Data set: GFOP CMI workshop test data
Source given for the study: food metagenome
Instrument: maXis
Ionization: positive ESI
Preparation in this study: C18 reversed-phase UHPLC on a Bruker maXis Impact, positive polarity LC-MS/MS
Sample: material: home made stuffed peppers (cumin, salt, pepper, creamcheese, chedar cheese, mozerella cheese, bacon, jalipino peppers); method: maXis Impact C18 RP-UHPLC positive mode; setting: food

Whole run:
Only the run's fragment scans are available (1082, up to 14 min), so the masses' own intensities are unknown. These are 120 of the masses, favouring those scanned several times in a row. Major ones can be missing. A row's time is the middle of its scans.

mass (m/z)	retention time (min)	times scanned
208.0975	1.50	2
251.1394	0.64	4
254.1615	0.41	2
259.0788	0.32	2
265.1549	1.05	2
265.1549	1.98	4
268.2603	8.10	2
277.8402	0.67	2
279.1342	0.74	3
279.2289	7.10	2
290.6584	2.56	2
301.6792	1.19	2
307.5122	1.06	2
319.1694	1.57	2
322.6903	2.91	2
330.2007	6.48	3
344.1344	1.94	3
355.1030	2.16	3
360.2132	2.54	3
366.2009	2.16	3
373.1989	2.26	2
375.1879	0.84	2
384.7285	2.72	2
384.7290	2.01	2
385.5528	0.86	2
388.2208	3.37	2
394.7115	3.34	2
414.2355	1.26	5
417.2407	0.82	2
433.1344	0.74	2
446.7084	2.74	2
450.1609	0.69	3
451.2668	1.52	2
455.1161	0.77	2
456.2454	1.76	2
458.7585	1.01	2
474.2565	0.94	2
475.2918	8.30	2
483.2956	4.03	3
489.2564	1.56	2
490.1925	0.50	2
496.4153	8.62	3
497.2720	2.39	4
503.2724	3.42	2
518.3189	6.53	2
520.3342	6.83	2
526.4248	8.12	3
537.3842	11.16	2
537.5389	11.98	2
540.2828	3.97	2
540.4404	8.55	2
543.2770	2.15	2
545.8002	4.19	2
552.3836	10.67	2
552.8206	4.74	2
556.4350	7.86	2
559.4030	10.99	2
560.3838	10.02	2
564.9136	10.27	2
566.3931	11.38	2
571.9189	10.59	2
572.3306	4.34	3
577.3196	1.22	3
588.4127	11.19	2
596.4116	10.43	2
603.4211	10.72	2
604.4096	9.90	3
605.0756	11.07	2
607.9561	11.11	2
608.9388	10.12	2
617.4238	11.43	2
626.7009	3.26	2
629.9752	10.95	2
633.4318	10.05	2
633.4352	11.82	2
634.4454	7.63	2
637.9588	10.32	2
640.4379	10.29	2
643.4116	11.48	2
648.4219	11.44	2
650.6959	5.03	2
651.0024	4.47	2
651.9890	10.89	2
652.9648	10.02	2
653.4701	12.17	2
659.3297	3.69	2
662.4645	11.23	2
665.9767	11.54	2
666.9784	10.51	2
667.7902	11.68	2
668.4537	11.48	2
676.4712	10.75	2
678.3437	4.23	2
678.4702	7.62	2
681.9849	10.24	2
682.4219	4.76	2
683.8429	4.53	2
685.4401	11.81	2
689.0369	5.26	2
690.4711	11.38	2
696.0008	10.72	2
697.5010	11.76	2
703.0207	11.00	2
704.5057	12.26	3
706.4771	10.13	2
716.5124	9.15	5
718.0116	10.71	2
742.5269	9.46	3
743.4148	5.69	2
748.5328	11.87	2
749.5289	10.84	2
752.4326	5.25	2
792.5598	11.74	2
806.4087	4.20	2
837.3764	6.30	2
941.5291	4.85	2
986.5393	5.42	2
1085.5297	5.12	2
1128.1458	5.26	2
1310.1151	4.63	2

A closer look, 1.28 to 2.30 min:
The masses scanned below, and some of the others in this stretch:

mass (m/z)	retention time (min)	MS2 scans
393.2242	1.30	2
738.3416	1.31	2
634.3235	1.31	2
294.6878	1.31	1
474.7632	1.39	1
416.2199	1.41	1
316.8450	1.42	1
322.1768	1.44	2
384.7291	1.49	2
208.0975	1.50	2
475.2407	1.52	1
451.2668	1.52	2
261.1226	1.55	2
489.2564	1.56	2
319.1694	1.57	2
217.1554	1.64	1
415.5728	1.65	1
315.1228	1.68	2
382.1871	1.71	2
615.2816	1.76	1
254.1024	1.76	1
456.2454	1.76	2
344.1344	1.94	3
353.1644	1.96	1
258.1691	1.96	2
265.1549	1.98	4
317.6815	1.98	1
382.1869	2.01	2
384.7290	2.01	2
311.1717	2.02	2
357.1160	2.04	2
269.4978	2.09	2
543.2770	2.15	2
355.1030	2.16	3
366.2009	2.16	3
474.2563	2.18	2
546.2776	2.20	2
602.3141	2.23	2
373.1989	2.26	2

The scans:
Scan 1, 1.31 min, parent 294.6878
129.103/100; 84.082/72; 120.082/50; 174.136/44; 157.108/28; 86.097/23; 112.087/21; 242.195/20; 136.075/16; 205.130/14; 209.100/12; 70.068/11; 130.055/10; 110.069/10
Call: Low-mass fragments fit 86.097 C5H12N+, 84.082 C5H10N+. Commonly read as 86.097 (leucine or isoleucine immonium), 84.082 (lysine or pipecolate immonium), though other structures fit.

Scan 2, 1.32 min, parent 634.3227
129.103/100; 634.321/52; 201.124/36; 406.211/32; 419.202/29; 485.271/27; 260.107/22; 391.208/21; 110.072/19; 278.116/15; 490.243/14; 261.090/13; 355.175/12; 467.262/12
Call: Likely formula C26H47N7O9S ([M+H]+, ion C26H48N7O9S+). Estimated probability 0.89. Likely class: Polypeptides.
Fragment ions: m/z 634.321 C26H48N7O9S+ (precursor) | m/z 419.202 C18H31N2O9+ | m/z 201.124 C9H17N2O3+ | m/z 129.103 C6H13N2O+ | m/z 110.072 C5H8N3+

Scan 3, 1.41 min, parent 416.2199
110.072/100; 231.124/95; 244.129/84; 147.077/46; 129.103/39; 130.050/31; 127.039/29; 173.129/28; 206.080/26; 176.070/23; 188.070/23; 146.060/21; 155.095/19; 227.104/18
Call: No confident match or formula.

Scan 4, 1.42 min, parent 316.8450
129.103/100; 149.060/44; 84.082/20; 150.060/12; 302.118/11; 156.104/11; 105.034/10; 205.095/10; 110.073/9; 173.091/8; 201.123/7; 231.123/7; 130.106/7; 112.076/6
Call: Low-mass fragments fit 84.082 C5H10N+. Commonly read as 84.082 (lysine or pipecolate immonium), though other structures fit.

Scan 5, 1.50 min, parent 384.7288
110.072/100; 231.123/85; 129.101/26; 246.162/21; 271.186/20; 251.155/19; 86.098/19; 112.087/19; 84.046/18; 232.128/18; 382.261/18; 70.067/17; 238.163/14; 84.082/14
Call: Low-mass fragments fit 86.098 C5H12N+, 84.082 C5H10N+, 84.046 C4H6NO+, 70.067 C4H8N+. Commonly read as 86.098 (leucine or isoleucine immonium), 84.046 (glutamate or glutamine fragment), 70.067 (proline immonium), though other structures fit.

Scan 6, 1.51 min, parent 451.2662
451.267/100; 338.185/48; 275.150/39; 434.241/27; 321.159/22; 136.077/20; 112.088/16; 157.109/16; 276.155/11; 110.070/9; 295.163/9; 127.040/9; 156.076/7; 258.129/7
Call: [M+H]+ of C21H34N6O5; a weak lead is Arg-Tyr-Ile, CCC(C)C(NC(=O)C(Cc1ccc(O)cc1)NC(=O)C(N)CCCN=C(N)N)C(=O)O or something close to it. Estimated probability 0.51. Likely class: Polypeptides.
Fragment ions: m/z 451.267 C21H35N6O5+ (precursor) | m/z 434.241 C21H32N5O5+ (loss of NH3) | m/z 295.163 C15H23N2O4+ (loss of C6H12N4O) | m/z 275.150 C14H19N4O2+ (loss of C7H16N2O3) | m/z 157.109 C6H13N4O+ | m/z 136.077 C8H10NO+ | m/z 127.040 C6H7O3+ | m/z 112.088 C5H10N3+
Ranked candidates for C21H34N6O5 [M+H]+: Arg-Tyr-Ile, CCC(C)C(NC(=O)C(Cc1ccc(O)cc1)NC(=O)C(N)CCCN=C(N)N)C(=O)O 0.05 | Arg-Tyr-Leu, CC(C)CC(NC(=O)C(Cc1ccc(O)cc1)NC(=O)C(N)CCCN=C(N)N)C(=O)O 0.05 | not listed 0.90

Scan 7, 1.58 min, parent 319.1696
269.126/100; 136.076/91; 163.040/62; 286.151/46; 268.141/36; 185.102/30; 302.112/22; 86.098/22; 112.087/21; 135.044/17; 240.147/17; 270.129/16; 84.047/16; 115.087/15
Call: Low-mass fragments fit 115.087 C5H11N2O+, 86.098 C5H12N+. Commonly read as 86.098 (leucine or isoleucine immonium), though other structures fit.

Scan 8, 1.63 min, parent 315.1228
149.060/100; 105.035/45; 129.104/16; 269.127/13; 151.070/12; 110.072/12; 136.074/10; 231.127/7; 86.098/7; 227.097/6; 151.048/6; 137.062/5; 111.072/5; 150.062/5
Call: Low-mass fragments fit 129.104 C6H13N2O+, 86.098 C5H12N+.

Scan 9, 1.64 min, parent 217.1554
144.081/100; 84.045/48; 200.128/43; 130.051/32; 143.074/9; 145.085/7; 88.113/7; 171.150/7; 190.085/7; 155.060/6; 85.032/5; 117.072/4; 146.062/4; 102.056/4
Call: Likely formula C10H20N2O3 ([M+H]+, ion C10H21N2O3+). Estimated probability 0.97. Likely class: Carboxylic acids and derivatives.
Fragment ions: m/z 200.128 C10H18NO3+ (loss of NH3) | m/z 171.150 C9H19N2O+ (loss of CH2O2) | m/z 130.051 C5H8NO3+ (loss of C5H13N) | m/z 88.113 C5H14N+ (loss of C5H7NO3) | m/z 84.045 C4H6NO+ (loss of C6H15NO2)
Ranked candidates for C10H20N2O3 [M+H]+: 2-amino-5-oxo-5-(pentylamino)pentanoic acid, CCCCCNC(=O)CCC(N)C(=O)O 0.18 | 2-amino-5-(2-methylbutylamino)-5-oxopentanoic acid, CCC(C)CNC(=O)CCC(N)C(=O)O (in silico) 0.07 | CC(C)CCNC(=O)CCC(N)C(=O)O (in silico) 0.05 | not listed 0.70

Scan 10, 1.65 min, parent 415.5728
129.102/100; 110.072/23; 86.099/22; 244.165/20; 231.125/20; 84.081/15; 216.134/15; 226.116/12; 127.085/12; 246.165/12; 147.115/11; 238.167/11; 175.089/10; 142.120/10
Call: Low-mass fragments fit 84.081 C5H10N+. Commonly read as 84.081 (lysine or pipecolate immonium), though other structures fit.

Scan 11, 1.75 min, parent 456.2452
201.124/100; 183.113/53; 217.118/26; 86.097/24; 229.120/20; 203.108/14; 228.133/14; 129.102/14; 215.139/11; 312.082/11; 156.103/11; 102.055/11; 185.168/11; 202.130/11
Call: Low-mass fragments fit 102.055 C4H8NO2+, 86.097 C5H12N+. Commonly read as 86.097 (leucine or isoleucine immonium), though other structures fit.

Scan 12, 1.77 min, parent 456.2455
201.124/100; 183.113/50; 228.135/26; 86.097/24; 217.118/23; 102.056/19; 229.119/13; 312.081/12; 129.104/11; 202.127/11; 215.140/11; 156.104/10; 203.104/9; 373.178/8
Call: Low-mass fragments fit 156.104 C8H14NO2+, 102.056 C4H8NO2+, 86.097 C5H12N+. Commonly read as 86.097 (leucine or isoleucine immonium), though other structures fit.

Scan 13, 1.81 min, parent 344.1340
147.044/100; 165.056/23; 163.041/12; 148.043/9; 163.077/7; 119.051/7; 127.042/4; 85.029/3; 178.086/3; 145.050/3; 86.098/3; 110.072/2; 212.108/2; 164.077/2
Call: [M+NH4]+ of C15H18O8; a weak lead is Coumaroyl Hexoside, O=C(C=Cc1ccc(O)cc1)OC1OC(CO)C(O)C(O)C1O or something close to it. Estimated probability 0.56. Likely class: Cinnamic acids and derivatives.
Fragment ions: m/z 165.056 C9H9O3+ (loss of C6H13NO5) | m/z 163.077 C10H11O2+ (loss of C5H11NO6) | m/z 163.041 C9H7O3+ (loss of C6H15NO5) | m/z 147.044 C9H7O2+ (loss of C6H15NO6) | m/z 119.051 C8H7O+

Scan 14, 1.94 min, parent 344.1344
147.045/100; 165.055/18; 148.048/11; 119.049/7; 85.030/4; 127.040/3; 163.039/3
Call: [M+NH4]+ of C15H18O8; a weak lead is Coumaroyl Hexoside, O=C(C=Cc1ccc(O)cc1)OC1OC(CO)C(O)C(O)C1O or something close to it. Estimated probability 0.57. Likely class: Cinnamic acids and derivatives.
Fragment ions: m/z 165.055 C9H9O3+ (loss of C6H13NO5) | m/z 147.045 C9H7O2+ (loss of C6H15NO6) | m/z 119.049 C8H7O+

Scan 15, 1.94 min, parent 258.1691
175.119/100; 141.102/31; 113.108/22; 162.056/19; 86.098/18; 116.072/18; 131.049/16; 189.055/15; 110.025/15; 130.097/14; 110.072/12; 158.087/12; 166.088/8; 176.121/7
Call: Low-mass fragments fit 116.072 C5H10NO2+, 113.108 C6H13N2+, 86.098 C5H12N+. Commonly read as 86.098 (leucine or isoleucine immonium), though other structures fit.

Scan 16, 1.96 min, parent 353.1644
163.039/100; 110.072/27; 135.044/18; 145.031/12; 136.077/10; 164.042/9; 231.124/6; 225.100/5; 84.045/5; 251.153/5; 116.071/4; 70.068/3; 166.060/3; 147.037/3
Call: Tentative formulas, best first: C16H25N4O3S+, score 0.10. Low-mass fragments fit 84.045 C4H6NO+.

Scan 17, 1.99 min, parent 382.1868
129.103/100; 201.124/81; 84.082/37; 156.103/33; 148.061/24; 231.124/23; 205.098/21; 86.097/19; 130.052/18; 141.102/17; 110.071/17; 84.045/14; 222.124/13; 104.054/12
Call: Best ion formula, uncertain: C17H29NNaO7+. This ion alone may not settle the call. Estimated probability 0.54.
Fragment ions: m/z 231.124 C11H19O5+ (loss of C6H10NNaO2) | m/z 201.124 C12H18NaO+ (loss of C5H11NO6) | m/z 156.103 C8H14NO2+ | m/z 148.061 C5H10NO4+ | m/z 130.052 C5H8NO3+ | m/z 86.097 C5H12N+ | m/z 84.082 C5H10N+ | m/z 84.045 C4H6NO+

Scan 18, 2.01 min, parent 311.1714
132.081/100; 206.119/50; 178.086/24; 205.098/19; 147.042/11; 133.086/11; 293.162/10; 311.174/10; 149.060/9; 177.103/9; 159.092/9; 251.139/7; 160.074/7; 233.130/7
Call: Tentative formulas, best first: C14H23N4O4+, score 0.65. The first would be C14H22N4O4 as [M+H]+. Assuming C14H23N4O4+: peaks explained: 293.162 C14H21N4O3+, 251.139 C13H19N2O3+, 233.130 C13H17N2O2+, 206.119 C12H16NO2+, 205.098 C11H13N2O2+, 178.086 C10H12NO2+, 177.103 C10H13N2O+, 159.092 C10H11N2+, 149.060 C9H9O2+, 132.081 C9H10N+. Losses from the precursor: H2O to 293.162.

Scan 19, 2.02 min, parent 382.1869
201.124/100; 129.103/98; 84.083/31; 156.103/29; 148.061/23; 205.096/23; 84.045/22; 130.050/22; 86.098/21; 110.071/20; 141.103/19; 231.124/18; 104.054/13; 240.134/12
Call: Best ion formula, uncertain: C17H29NNaO7+. This ion alone may not settle the call. Estimated probability 0.54.
Fragment ions: m/z 231.124 C11H19O5+ (loss of C6H10NNaO2) | m/z 201.124 C12H18NaO+ (loss of C5H11NO6) | m/z 156.103 C8H14NO2+ | m/z 148.061 C5H10NO4+ | m/z 130.050 C5H8NO3+ | m/z 86.098 C5H12N+ | m/z 84.045 C4H6NO+

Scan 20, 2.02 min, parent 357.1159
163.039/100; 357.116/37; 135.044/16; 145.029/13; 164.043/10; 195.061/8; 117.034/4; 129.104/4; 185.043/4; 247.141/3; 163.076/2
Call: Unknown.

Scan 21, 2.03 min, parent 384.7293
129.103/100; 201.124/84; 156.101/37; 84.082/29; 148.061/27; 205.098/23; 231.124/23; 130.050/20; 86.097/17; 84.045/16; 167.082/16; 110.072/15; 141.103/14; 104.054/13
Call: Low-mass fragments fit 86.097 C5H12N+, 84.082 C5H10N+, 84.045 C4H6NO+. Commonly read as 86.097 (leucine or isoleucine immonium), 84.082 (lysine or pipecolate immonium), 84.045 (glutamate or glutamine fragment), though other structures fit.

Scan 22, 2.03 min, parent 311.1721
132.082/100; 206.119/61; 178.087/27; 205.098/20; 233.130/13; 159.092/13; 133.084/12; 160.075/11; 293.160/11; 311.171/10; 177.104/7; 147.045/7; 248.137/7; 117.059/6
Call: Tentative formulas, best first: C14H23N4O4+, score 0.42. Losses from the precursor: H2O to 293.160. Low-mass fragments fit 132.082 C9H10N+.

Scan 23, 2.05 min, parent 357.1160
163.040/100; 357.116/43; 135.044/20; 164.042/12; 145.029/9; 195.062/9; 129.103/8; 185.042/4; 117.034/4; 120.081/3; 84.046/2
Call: Unassigned.

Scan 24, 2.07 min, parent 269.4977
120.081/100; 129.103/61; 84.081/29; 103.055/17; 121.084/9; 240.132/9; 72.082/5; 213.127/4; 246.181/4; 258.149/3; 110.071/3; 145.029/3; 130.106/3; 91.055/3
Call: No confident match or formula.

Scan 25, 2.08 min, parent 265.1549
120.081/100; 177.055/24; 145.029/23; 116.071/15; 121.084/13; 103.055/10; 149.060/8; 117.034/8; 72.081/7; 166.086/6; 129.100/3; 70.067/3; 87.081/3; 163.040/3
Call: Likely formula C14H20N2O3 ([M+H]+, ion C14H21N2O3+). Estimated probability 0.78.
Fragment ions: m/z 177.055 C10H9O3+ (loss of C4H12N2) | m/z 166.086 C9H12NO2+ (loss of C5H9NO) | m/z 149.060 C9H9O2+ (loss of C5H12N2O) | m/z 145.029 C9H5O2+ | m/z 120.081 C8H10N+ (loss of C6H11NO3) | m/z 117.034 C8H5O+ (loss of C6H16N2O2) | m/z 116.071 C5H10NO2+ (loss of C9H11NO) | m/z 103.055 C8H7+ (loss of C6H14N2O3) | m/z 72.081 C4H10N+ (loss of C10H11NO3)
Ranked candidates for C14H20N2O3 [M+H]+: Valylphenylalanine, CC(C)C(N)C(=O)NC(Cc1ccccc1)C(=O)O 0.28 | Feruloylputrescine, COc1cc(C=CC(=O)NCCCCN)ccc1O 0.11 | not listed 0.61

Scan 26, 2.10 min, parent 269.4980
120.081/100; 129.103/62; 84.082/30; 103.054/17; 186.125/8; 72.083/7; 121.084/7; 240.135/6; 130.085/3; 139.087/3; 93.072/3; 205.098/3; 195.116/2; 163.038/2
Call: Unknown.

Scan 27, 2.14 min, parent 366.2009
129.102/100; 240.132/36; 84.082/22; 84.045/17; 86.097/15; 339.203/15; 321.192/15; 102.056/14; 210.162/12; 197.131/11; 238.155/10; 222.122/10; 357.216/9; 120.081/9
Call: Low-mass fragments fit 120.081 C8H10N+, 102.056 C4H8NO2+, 86.097 C5H12N+, 84.082 C5H10N+, 84.045 C4H6NO+. Commonly read as 86.097 (leucine or isoleucine immonium), 84.082 (lysine or pipecolate immonium), 84.045 (glutamate or glutamine fragment), though other structures fit.

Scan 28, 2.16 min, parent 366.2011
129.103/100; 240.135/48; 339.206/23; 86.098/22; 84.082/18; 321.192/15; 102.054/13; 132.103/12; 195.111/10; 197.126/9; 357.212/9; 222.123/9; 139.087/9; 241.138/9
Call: Low-mass fragments fit 132.103 C6H14NO2+, 102.054 C4H8NO2+, 86.098 C5H12N+, 84.082 C5H10N+. Commonly read as 86.098 (leucine or isoleucine immonium), 84.082 (lysine or pipecolate immonium), though other structures fit.

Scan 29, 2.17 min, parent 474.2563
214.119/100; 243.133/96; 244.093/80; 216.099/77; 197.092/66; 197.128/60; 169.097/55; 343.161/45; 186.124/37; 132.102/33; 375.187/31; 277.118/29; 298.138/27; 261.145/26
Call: Likely formula C20H35N5O8 ([M+H]+, ion C20H36N5O8+). Estimated probability 0.98.
Fragment ions: m/z 375.187 C15H27N4O7+ (loss of C5H9NO) | m/z 343.161 C14H23N4O6+ (loss of C6H13NO2) | m/z 261.145 C11H21N2O5+ | m/z 244.093 C9H14N3O5+ | m/z 216.099 C8H14N3O4+ | m/z 214.119 C9H16N3O3+ | m/z 197.092 C9H13N2O3+ | m/z 186.124 C8H16N3O2+ | m/z 169.097 C8H13N2O2+ | m/z 132.102 C6H14NO2+
Ranked candidates for C20H35N5O8 [M+H]+: CC(C)CC(NC(=O)C(CCC(=O)O)NC(=O)C(CC(N)=O)NC(=O)C(N)C(C)C)C(=O)O (in silico) 0.11 | CCC(C)C(NC(=O)C(CCC(=O)O)NC(=O)C(CC(N)=O)NC(=O)C(N)C(C)C)C(=O)O (in silico) 0.04 | not listed 0.85

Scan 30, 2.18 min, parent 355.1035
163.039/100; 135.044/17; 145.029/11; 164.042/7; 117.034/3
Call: Level 2: Chlorogenic Acid | C16H18O9 | [M+H]+ | O=C(C=Cc1ccc(O)c(O)c1)OC1CC(O)(C(=O)O)CC(O)C1O Ambiguous: Cryptochlorogenic acid (O=C(C=Cc1ccc(O)c(O)c1)OC1C(O)CC(O)(C(=O)O)CC1O) fits too. Belongs to Organic oxygen compounds > Organooxygen compounds.
Fragment ions: m/z 163.039 C9H7O3+ (loss of C7H12O6) | m/z 145.029 C9H5O2+ | m/z 135.044 C8H7O2+ | m/z 117.034 C8H5O+

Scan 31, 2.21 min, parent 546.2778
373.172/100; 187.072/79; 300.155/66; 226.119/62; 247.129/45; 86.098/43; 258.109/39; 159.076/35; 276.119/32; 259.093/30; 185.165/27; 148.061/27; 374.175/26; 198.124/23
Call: Likely formula C23H39N5O10 ([M+H]+, ion C23H40N5O10+). Estimated probability 0.93.
Fragment ions: m/z 373.172 C15H25N4O7+ (loss of C8H15NO3) | m/z 300.155 C13H22N3O5+ | m/z 276.119 C10H18N3O6+ | m/z 259.093 C10H15N2O6+ | m/z 258.109 C10H16N3O5+ | m/z 247.129 C10H19N2O5+ | m/z 226.119 C10H16N3O3+ | m/z 198.124 C9H16N3O2+ | m/z 187.072 C7H11N2O4+ | m/z 185.165 C10H21N2O+ | m/z 159.076 C6H11N2O3+ | m/z 86.098 C5H12N+

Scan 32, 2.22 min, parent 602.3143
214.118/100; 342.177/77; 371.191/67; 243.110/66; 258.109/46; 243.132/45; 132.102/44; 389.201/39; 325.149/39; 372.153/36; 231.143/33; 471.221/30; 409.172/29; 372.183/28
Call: Likely formula C25H43N7O10 ([M+H]+, ion C25H44N7O10+). Estimated probability 0.97. Likely class: Carboxylic acids and derivatives.
Fragment ions: m/z 372.183 C10H26N7O8+ | m/z 372.153 C14H22N5O7+ | m/z 243.132 C6H19N4O6+ | m/z 132.102 C6H14NO2+
Ranked candidates for C25H43N7O10 [M+H]+: CC(C)CC(NC(=O)C(CCC(=O)O)NC(=O)C(CCC(N)=O)NC(=O)C(CC(N)=O)NC(=O)C(N)C(C)C)C(=O)O (in silico) 0.13 | CCC(C)C(NC(=O)C(CCC(=O)O)NC(=O)C(CCC(N)=O)NC(=O)C(CC(N)=O)NC(=O)C(N)C(C)C)C(=O)O (in silico) 0.03 | not listed 0.84

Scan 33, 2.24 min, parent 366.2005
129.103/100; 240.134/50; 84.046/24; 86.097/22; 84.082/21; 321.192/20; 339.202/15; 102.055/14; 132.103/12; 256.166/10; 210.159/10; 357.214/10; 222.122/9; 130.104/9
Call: Low-mass fragments fit 102.055 C4H8NO2+, 86.097 C5H12N+, 84.082 C5H10N+, 84.046 C4H6NO+. Commonly read as 86.097 (leucine or isoleucine immonium), 84.082 (lysine or pipecolate immonium), 84.046 (glutamate or glutamine fragment), though other structures fit.

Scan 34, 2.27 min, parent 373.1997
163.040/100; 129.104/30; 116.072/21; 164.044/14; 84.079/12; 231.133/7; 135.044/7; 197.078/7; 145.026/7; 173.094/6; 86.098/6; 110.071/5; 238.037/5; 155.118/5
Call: Best ion formula, uncertain: C22H29O5+. This spectrum alone may not be enough to confirm it. Estimated probability 0.58.
Fragment ions: m/z 163.040 C9H7O3+ | m/z 135.044 C8H7O2+

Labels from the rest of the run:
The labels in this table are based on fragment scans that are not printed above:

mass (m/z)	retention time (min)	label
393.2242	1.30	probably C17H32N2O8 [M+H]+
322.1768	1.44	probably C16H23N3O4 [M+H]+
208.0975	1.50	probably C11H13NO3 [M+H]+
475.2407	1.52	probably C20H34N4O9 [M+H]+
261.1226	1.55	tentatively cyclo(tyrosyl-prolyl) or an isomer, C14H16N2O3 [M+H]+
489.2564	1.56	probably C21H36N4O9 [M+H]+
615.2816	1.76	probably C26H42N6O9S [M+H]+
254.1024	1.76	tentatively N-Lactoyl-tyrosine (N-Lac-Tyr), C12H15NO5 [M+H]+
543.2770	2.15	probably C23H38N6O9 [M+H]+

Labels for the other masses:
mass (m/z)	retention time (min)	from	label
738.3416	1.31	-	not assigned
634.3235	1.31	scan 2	probably C26H47N7O9S [M+H]+
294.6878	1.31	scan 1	not assigned
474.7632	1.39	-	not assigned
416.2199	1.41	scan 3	not assigned
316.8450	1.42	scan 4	not assigned
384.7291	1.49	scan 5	not assigned
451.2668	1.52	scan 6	tentatively Arg-Tyr-Ile or an isomer, C21H34N6O5 [M+H]+
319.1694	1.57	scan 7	not assigned
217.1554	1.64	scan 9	probably C10H20N2O3 [M+H]+
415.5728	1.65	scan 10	not assigned
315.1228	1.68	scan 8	not assigned
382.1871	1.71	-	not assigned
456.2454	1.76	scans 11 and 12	not assigned
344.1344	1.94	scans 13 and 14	tentatively Coumaroyl Hexoside or an isomer, C15H18O8 [M+NH4]+
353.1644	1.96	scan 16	not assigned
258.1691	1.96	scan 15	not assigned
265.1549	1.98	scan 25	probably C14H20N2O3 [M+H]+
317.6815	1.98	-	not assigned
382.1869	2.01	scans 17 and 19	tentatively C17H29NNaO7+
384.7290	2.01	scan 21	not assigned
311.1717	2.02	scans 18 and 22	not assigned
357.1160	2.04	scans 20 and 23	not assigned
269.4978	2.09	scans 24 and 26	not assigned
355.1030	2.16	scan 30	putatively Chlorogenic Acid or an isomer, C16H18O9 [M+H]+
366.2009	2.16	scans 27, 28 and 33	not assigned
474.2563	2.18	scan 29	probably C20H35N5O8 [M+H]+
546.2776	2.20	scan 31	probably C23H39N5O10 [M+H]+
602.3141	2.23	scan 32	probably C25H43N7O10 [M+H]+
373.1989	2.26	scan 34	tentatively C22H29O5+